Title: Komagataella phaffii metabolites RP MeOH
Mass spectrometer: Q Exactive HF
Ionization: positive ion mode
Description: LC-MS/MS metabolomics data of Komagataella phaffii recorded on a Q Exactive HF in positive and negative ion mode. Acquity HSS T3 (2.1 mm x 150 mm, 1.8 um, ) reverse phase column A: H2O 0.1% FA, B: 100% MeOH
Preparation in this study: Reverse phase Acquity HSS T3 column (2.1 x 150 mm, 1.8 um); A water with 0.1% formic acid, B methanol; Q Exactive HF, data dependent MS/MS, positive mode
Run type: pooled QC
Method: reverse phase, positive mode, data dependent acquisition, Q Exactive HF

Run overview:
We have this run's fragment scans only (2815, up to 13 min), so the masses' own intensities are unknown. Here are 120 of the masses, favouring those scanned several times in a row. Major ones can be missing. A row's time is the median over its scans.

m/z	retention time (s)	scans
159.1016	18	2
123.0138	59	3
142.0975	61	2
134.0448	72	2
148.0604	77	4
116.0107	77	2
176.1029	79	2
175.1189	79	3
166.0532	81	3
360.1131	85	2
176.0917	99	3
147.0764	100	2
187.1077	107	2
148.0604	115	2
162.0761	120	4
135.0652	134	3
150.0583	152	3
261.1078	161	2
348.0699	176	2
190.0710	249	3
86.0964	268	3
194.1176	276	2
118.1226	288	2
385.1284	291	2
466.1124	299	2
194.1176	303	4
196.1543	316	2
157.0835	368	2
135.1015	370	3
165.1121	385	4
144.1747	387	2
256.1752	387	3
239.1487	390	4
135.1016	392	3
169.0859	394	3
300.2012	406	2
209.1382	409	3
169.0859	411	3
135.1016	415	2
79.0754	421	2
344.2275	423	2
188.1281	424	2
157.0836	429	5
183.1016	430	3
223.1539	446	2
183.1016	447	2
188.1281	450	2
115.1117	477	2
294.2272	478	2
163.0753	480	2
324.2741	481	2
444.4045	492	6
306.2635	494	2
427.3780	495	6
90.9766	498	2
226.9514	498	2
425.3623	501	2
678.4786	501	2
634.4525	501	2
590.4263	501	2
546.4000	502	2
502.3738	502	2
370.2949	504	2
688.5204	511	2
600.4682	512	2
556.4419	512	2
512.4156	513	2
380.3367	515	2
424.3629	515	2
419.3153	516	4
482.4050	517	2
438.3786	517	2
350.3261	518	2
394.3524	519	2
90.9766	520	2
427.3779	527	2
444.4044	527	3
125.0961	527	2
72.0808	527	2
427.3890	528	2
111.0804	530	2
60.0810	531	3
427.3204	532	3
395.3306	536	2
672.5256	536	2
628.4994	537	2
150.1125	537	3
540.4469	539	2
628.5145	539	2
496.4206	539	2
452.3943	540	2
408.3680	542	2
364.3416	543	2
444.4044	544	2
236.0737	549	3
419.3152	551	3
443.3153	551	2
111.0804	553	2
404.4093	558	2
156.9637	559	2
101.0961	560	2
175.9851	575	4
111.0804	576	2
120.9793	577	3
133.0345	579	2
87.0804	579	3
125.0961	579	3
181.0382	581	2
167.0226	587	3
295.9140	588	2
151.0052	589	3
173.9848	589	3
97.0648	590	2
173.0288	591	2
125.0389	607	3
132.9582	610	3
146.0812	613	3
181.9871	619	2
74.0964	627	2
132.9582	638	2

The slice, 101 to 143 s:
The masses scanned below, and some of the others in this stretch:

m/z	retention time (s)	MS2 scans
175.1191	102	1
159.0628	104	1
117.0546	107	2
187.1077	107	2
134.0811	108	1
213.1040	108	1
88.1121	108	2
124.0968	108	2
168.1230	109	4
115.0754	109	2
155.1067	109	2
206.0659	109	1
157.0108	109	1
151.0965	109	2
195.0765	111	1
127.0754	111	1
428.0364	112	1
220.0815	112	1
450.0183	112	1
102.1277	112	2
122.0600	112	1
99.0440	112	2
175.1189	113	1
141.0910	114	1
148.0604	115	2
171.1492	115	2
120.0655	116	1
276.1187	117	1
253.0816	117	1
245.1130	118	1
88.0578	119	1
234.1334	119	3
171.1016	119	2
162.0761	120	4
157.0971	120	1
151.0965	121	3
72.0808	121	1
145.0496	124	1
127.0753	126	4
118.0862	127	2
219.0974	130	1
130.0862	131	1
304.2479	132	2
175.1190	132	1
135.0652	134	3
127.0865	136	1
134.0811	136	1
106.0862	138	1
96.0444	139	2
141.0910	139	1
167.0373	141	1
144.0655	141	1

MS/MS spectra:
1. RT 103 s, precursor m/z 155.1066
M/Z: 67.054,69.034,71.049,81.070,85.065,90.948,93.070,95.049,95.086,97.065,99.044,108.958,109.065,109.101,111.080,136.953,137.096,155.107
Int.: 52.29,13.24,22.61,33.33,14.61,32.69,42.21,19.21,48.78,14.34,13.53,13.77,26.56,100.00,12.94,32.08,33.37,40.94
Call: Ion C9H15O2+, likely [M+H]+ of C9H14O2; structure open.
Ranked candidates for C9H14O2 [M+H]+:
10% 5-pent-1-enyloxolan-2-one, CCCC=CC1CCC(=O)O1
90% none of these

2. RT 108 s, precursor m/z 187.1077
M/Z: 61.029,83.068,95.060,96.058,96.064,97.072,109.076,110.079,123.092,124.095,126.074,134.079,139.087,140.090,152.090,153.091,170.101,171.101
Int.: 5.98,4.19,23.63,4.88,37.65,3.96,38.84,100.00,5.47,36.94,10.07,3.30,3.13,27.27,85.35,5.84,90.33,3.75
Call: Composition C8H15N2O3+; not identified further. This scan alone may not settle the call. Some main peaks are unassigned, so the spectrum may be mixed.

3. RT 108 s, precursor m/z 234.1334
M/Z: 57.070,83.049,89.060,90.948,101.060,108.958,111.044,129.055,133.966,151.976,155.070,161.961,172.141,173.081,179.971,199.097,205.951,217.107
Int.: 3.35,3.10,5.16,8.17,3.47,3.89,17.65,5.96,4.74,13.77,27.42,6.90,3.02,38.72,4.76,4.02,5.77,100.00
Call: Composition C10H20NO5+; not identified further.

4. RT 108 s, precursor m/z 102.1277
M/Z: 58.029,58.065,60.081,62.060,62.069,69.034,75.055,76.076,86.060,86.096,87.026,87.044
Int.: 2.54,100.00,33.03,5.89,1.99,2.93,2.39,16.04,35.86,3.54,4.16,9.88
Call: Assigned product ions: 60.081 C3H10N+, 58.065 C3H8N+. Composition C6H16N+; not identified further.

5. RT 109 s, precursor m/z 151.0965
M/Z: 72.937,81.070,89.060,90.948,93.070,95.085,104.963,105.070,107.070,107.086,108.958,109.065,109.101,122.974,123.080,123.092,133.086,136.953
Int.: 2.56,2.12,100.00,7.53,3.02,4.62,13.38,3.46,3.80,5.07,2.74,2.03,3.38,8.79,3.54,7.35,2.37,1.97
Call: Tentatively Triethylene glycol, OCCOCCOCCO (C6H14O4, [M+H]+). Class: Organooxygen compounds.
Ranked candidates for C6H14O4 [M+H]+:
50% Triethylene glycol, OCCOCCOCCO
50% none of these

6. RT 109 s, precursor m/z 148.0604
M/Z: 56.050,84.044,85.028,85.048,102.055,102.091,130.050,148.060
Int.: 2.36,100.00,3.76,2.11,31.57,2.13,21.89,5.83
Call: Neutral formula C5H9NO4 ([M+H]+); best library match glutamic acid, SMILES NC(CCC(=O)O)C(=O)O. Compound class: Organic acids and derivatives > Carboxylic acids and derivatives.

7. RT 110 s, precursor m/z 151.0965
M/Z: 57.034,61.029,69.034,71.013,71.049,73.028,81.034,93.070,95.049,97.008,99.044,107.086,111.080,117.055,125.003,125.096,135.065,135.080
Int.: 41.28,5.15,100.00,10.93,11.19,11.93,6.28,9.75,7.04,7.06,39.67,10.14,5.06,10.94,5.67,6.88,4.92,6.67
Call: Ion C6H15O4+, likely [M+H]+ of C6H14O4; structure open.

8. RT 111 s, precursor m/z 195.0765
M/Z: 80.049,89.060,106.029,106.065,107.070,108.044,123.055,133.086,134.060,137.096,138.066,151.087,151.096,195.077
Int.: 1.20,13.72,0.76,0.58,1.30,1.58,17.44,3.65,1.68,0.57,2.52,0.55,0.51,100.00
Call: Ion C9H11N2O3+, likely [M]+ of C9H11N2O3; structure open.

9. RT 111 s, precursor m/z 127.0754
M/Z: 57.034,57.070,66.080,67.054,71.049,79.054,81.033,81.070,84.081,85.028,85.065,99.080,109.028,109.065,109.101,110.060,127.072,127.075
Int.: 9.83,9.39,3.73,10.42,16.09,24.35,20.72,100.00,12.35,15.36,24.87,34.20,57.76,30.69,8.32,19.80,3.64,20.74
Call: Losses from the precursor: H2O to 109.065, CO to 99.080, C2H2O to 85.065, CH2O2 to 81.070. Fragments with one fitting formula: 109.065 C7H9O+, 99.080 C6H11O+, 85.065 C5H9O+, 81.070 C6H9+, 79.054 C6H7+.

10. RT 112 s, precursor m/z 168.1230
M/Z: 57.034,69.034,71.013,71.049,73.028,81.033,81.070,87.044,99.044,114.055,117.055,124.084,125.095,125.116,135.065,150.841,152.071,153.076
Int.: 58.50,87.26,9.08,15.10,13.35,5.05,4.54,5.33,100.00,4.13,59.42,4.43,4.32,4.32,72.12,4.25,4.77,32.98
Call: Composition C6H18NO4+; not identified further. This ion alone may not settle the call. Some main peaks are unassigned, so the spectrum may be mixed.

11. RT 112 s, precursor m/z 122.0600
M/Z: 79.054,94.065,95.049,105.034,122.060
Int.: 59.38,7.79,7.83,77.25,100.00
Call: Assigned ions: 105.034 C7H5O+, 95.049 C6H7O+, 94.065 C6H8N+, 79.054 C6H7+. Ion C7H8NO+, likely [M+H]+ of C7H7NO; structure open. Class: Benzene and substituted derivatives.
Ranked candidates for C7H7NO [M+H]+:
44% Benzamide, NC(=O)c1ccccc1
56% none of these

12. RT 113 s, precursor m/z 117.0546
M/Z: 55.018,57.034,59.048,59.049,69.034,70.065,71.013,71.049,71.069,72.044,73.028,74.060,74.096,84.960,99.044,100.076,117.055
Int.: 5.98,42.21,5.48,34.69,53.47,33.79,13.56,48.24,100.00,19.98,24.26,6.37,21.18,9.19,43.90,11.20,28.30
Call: Losses from the precursor: H2O to 99.044, CH2O2 to 71.049, C2H6O to 71.013, C2H4O2 to 57.034. Fragments with one fitting formula: 99.044 C5H7O2+, 71.049 C4H7O+, 69.034 C4H5O+, 59.049 C3H7O+, 57.034 C3H5O+.

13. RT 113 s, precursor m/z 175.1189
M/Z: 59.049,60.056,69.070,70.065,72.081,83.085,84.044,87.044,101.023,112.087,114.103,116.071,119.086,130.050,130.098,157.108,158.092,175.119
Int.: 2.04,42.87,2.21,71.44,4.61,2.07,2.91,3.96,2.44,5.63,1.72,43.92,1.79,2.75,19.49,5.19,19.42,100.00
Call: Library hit: Arginine; C6H14N4O2; [M+H]+; C(=N)(N)NCCCC(N)C(=O)O. Belongs to Organic acids and derivatives > Carboxylic acids and derivatives.

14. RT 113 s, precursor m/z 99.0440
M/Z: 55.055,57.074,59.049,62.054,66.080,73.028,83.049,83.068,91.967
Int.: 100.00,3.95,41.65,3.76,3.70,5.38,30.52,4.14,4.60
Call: Peaks explained: 73.028 C3H5O2+, 55.055 C4H7+. Composition C5H7O2+; not identified further.

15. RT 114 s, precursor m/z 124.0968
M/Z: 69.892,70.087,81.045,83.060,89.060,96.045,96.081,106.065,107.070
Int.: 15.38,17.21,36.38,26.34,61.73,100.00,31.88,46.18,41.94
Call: Losses from the precursor: NH3 to 107.070, H2O + NH3 to 89.060. Fragments with one fitting formula: 107.070 C4H11O3+.

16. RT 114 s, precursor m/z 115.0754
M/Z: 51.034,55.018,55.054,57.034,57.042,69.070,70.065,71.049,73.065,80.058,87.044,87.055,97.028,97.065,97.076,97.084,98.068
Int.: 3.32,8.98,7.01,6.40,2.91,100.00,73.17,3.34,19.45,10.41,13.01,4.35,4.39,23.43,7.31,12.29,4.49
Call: Losses from the precursor: H2O to 97.065, C2H4 to 87.044, C2H2O to 73.065, CH2O2 to 69.070. Fragments with one fitting formula: 97.065 C6H9O+, 87.044 C4H7O2+, 73.065 C4H9O+, 70.065 C4H8N+, 69.070 C5H9+. Possible markers: 70.065 (proline immonium).

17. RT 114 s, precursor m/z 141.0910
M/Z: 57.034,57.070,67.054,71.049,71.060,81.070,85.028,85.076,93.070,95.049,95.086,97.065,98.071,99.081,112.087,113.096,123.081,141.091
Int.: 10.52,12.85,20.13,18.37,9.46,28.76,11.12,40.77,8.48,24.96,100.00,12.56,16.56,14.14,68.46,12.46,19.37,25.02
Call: Ion C8H13O2+, likely [M+H]+ of C8H12O2; structure open.

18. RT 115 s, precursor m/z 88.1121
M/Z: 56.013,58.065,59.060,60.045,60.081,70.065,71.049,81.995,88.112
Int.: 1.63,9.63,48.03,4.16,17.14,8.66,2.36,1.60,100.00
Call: Peaks explained: 60.081 C3H10N+, 58.065 C3H8N+. Ion C5H14N+, likely [M+H]+ of C5H13N; structure open.

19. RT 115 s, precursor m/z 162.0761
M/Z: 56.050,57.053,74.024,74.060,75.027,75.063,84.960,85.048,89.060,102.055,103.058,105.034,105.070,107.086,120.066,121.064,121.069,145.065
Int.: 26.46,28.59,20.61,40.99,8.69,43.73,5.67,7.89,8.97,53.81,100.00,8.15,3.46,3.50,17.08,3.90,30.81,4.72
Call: Fragment formulas: 120.066 C4H10NO3+, 102.055 C4H8NO2+, 89.060 C4H9O2+, 74.060 C3H8NO+, 74.024 C2H4NO2+, 56.050 C3H6N+. Ion C6H12NO4+, likely [M+H]+ of C6H11NO4; structure open. Some main peaks are unassigned, so the spectrum may be mixed.

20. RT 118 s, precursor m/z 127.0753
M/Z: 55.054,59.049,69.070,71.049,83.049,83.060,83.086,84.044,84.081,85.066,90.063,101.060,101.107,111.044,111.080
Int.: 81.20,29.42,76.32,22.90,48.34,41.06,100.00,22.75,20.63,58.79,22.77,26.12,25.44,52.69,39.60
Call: Losses from the precursor: CO2 to 83.086. Fragments with one fitting formula: 111.044 C6H7O2+, 83.086 C6H11+, 83.049 C5H7O+, 69.070 C5H9+, 55.054 C4H7+.

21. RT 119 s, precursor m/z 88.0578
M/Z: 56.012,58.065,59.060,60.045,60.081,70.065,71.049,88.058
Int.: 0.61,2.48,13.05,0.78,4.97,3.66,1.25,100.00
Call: Unknown.

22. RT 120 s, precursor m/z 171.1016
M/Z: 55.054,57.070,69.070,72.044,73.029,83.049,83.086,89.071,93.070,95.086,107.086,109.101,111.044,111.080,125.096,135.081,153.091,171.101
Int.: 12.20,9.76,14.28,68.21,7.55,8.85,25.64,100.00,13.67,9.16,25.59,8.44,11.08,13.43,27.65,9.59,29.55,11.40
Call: Ion C9H15O3+, likely [M+H]+ of C9H14O3; structure open.

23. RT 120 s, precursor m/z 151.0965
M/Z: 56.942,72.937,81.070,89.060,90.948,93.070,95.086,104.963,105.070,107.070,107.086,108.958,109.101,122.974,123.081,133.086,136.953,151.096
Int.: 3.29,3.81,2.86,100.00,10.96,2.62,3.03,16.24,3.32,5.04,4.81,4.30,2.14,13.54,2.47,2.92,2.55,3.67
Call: Tentatively Triethylene glycol, OCCOCCOCCO (C6H14O4, [M+H]+). Class: Organooxygen compounds.
Ranked candidates for C6H14O4 [M+H]+:
50% Triethylene glycol, OCCOCCOCCO
50% none of these

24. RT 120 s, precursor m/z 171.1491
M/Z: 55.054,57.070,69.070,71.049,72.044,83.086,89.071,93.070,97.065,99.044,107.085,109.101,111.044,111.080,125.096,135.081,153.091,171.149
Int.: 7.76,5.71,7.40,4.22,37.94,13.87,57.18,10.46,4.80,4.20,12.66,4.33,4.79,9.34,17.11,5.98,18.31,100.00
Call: [M+H]+ of C9H18N2O; a weak lead is 3-Cyclohexyl-1,1-dimethylurea, CN(C)C(=O)NC1CCCCC1 or something close to it. This scan alone may not settle the call.
Ranked candidates for C9H18N2O [M+H]+:
28% 3-Cyclohexyl-1,1-dimethylurea, CN(C)C(=O)NC1CCCCC1
72% none of these

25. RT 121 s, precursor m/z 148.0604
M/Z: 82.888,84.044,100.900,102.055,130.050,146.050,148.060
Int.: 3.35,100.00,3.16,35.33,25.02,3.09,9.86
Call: Likely glutamic acid, NC(CCC(=O)O)C(=O)O (C5H9NO4, [M+H]+). Class: Carboxylic acids and derivatives.
Ranked candidates for C5H9NO4 [M+H]+:
81% glutamic acid, NC(CCC(=O)O)C(=O)O
19% none of these

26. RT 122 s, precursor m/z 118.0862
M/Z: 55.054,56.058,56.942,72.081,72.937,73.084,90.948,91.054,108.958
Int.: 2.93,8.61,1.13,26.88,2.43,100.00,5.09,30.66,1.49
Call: Composition C5H12NO2+; not identified further. Some main peaks are unassigned, so the spectrum may be mixed.

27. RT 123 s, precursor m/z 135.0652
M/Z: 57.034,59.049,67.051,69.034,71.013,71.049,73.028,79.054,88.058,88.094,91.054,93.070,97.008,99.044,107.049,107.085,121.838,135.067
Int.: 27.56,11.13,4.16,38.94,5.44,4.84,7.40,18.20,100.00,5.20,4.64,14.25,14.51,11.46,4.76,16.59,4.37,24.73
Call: Ion C5H11O4+, likely [M+H]+ of C5H10O4; structure open.

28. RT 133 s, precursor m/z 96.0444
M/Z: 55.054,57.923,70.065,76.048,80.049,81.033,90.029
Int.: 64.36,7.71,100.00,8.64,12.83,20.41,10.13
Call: Composition C5H6NO+; not identified further. Some main peaks are unassigned, so the spectrum may be mixed.

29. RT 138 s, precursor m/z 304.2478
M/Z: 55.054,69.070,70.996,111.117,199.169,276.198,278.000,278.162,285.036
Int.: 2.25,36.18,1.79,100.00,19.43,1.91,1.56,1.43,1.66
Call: Likely 2,2,4-Trimethyl-1,3-pentadienol diisobutyrate, CC(C)C(=O)OCC(C)(C)C(OC(=O)C(C)C)C(C)C or a close isomer (C16H30O4, [M+NH4]+). Class: Carboxylic acids and derivatives.
Ranked candidates for C16H30O4 [M+NH4]+:
45% 2,2,4-Trimethyl-1,3-pentadienol diisobutyrate, CC(C)C(=O)OCC(C)(C)C(OC(=O)C(C)C)C(C)C
55% none of these

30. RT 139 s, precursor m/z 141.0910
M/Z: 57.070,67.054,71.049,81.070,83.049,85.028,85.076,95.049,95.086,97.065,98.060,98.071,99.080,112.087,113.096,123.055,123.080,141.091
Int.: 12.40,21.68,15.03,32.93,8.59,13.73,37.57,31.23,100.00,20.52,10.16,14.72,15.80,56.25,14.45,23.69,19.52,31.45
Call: Ion C8H13O2+, likely [M+H]+ of C8H12O2; structure open.

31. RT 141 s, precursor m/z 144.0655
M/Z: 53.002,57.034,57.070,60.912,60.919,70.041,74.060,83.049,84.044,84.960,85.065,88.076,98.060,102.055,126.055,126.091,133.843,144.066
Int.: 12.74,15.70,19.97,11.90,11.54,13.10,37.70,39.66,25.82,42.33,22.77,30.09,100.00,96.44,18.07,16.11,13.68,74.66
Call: Ion C6H10NO3+, likely [M+H]+ of C6H9NO3; structure open.
Ranked candidates:
7% Acetyl-homoserine lactone, CC(=O)NC1CCOC1=O as [M+H]+
5% N-acetyl-threonine, CC(=O)NC(C(=O)O)C(C)O as [M+H-H2O]+
5% Methyl 2-acetamidoacrylate, C=C(NC(C)=O)C(=O)OC as [M+H]+
83% none of these

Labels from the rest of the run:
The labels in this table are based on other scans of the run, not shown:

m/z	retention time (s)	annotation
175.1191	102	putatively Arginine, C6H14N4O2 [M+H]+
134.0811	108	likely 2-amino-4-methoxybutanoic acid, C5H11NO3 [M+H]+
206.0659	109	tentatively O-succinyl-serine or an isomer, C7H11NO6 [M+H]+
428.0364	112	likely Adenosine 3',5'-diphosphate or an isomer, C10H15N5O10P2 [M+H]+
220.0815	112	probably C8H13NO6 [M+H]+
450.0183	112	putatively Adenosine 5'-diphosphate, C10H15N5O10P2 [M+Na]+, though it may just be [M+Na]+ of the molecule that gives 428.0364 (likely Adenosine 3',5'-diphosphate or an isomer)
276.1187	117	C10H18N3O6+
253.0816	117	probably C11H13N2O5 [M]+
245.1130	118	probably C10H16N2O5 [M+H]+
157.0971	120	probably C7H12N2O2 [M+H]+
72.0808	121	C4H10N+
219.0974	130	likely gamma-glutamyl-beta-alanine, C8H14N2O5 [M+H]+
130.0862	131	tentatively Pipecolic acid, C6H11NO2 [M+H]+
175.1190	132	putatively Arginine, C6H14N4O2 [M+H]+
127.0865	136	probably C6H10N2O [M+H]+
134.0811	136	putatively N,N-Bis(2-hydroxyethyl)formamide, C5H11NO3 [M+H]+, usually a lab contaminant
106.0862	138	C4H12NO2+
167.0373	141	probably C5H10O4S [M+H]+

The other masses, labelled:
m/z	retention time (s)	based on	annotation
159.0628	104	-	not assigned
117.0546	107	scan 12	not assigned
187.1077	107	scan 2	probably C8H15N2O3+ (the spectrum may be mixed)
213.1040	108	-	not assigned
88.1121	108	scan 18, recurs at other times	probably C5H13N [M+H]+ (perhaps background, or a peak's tail)
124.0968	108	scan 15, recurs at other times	not assigned (perhaps background, or a peak's tail)
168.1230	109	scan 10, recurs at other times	probably C6H18NO4+ (the spectrum may be mixed) (perhaps background, or a peak's tail)
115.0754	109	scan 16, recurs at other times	not assigned (perhaps background, or a peak's tail)
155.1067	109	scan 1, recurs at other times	probably C9H14O2 [M+H]+ (perhaps background, or a peak's tail)
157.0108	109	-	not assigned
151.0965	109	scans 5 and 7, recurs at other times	tentatively Triethylene glycol, C6H14O4 [M+H]+, usually a lab contaminant (perhaps background, or a peak's tail)
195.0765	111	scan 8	probably C9H11N2O3 [M]+
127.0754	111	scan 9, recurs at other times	not assigned (perhaps background, or a peak's tail)
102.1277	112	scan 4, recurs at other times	C6H16N+ (perhaps background, or a peak's tail)
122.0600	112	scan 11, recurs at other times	probably C7H7NO [M+H]+ (perhaps background, or a peak's tail)
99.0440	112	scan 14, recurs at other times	C5H7O2+ (perhaps background, or a peak's tail)
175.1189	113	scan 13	putatively Arginine, C6H14N4O2 [M+H]+
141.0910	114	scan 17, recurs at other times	probably C8H12O2 [M+H]+ (perhaps background, or a peak's tail)
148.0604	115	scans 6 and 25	putatively glutamic acid, C5H9NO4 [M+H]+
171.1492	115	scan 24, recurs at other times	tentatively 3-Cyclohexyl-1,1-dimethylurea or an isomer, C9H18N2O [M+H]+ (perhaps background, or a peak's tail)
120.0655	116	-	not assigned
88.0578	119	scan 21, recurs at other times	not assigned (perhaps background, or a peak's tail)
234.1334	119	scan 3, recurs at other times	C10H20NO5+ (perhaps background, or a peak's tail)
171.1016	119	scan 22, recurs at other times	probably C9H14O3 [M+H]+ (perhaps background, or a peak's tail)
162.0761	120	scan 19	probably C6H11NO4 [M+H]+ (the spectrum may be mixed)
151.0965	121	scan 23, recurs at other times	tentatively Triethylene glycol, C6H14O4 [M+H]+, usually a lab contaminant (perhaps background, or a peak's tail)
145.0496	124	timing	probably [M+H-NH3]+ of the molecule that gives 162.0761 (C6H11NO4)
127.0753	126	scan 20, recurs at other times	not assigned (perhaps background, or a peak's tail)
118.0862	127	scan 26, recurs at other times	probably C5H12NO2+ (the spectrum may be mixed) (perhaps background, or a peak's tail)
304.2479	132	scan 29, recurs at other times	likely 2,2,4-Trimethyl-1,3-pentadienol diisobutyrate or an isomer, C16H30O4 [M+NH4]+, usually a lab contaminant (perhaps background, or a peak's tail)
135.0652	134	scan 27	probably C5H10O4 [M+H]+
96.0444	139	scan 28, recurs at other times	probably C5H6NO+ (the spectrum may be mixed) (perhaps background, or a peak's tail)
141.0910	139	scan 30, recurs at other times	probably C8H12O2 [M+H]+ (perhaps background, or a peak's tail)
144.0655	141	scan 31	probably C6H9NO3 [M+H]+

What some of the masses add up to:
- At 120 s, 2 masses probably come from one molecule, C6H11NO4: 162.0761 [M+H]+ and 145.0496 [M+H-NH3]+.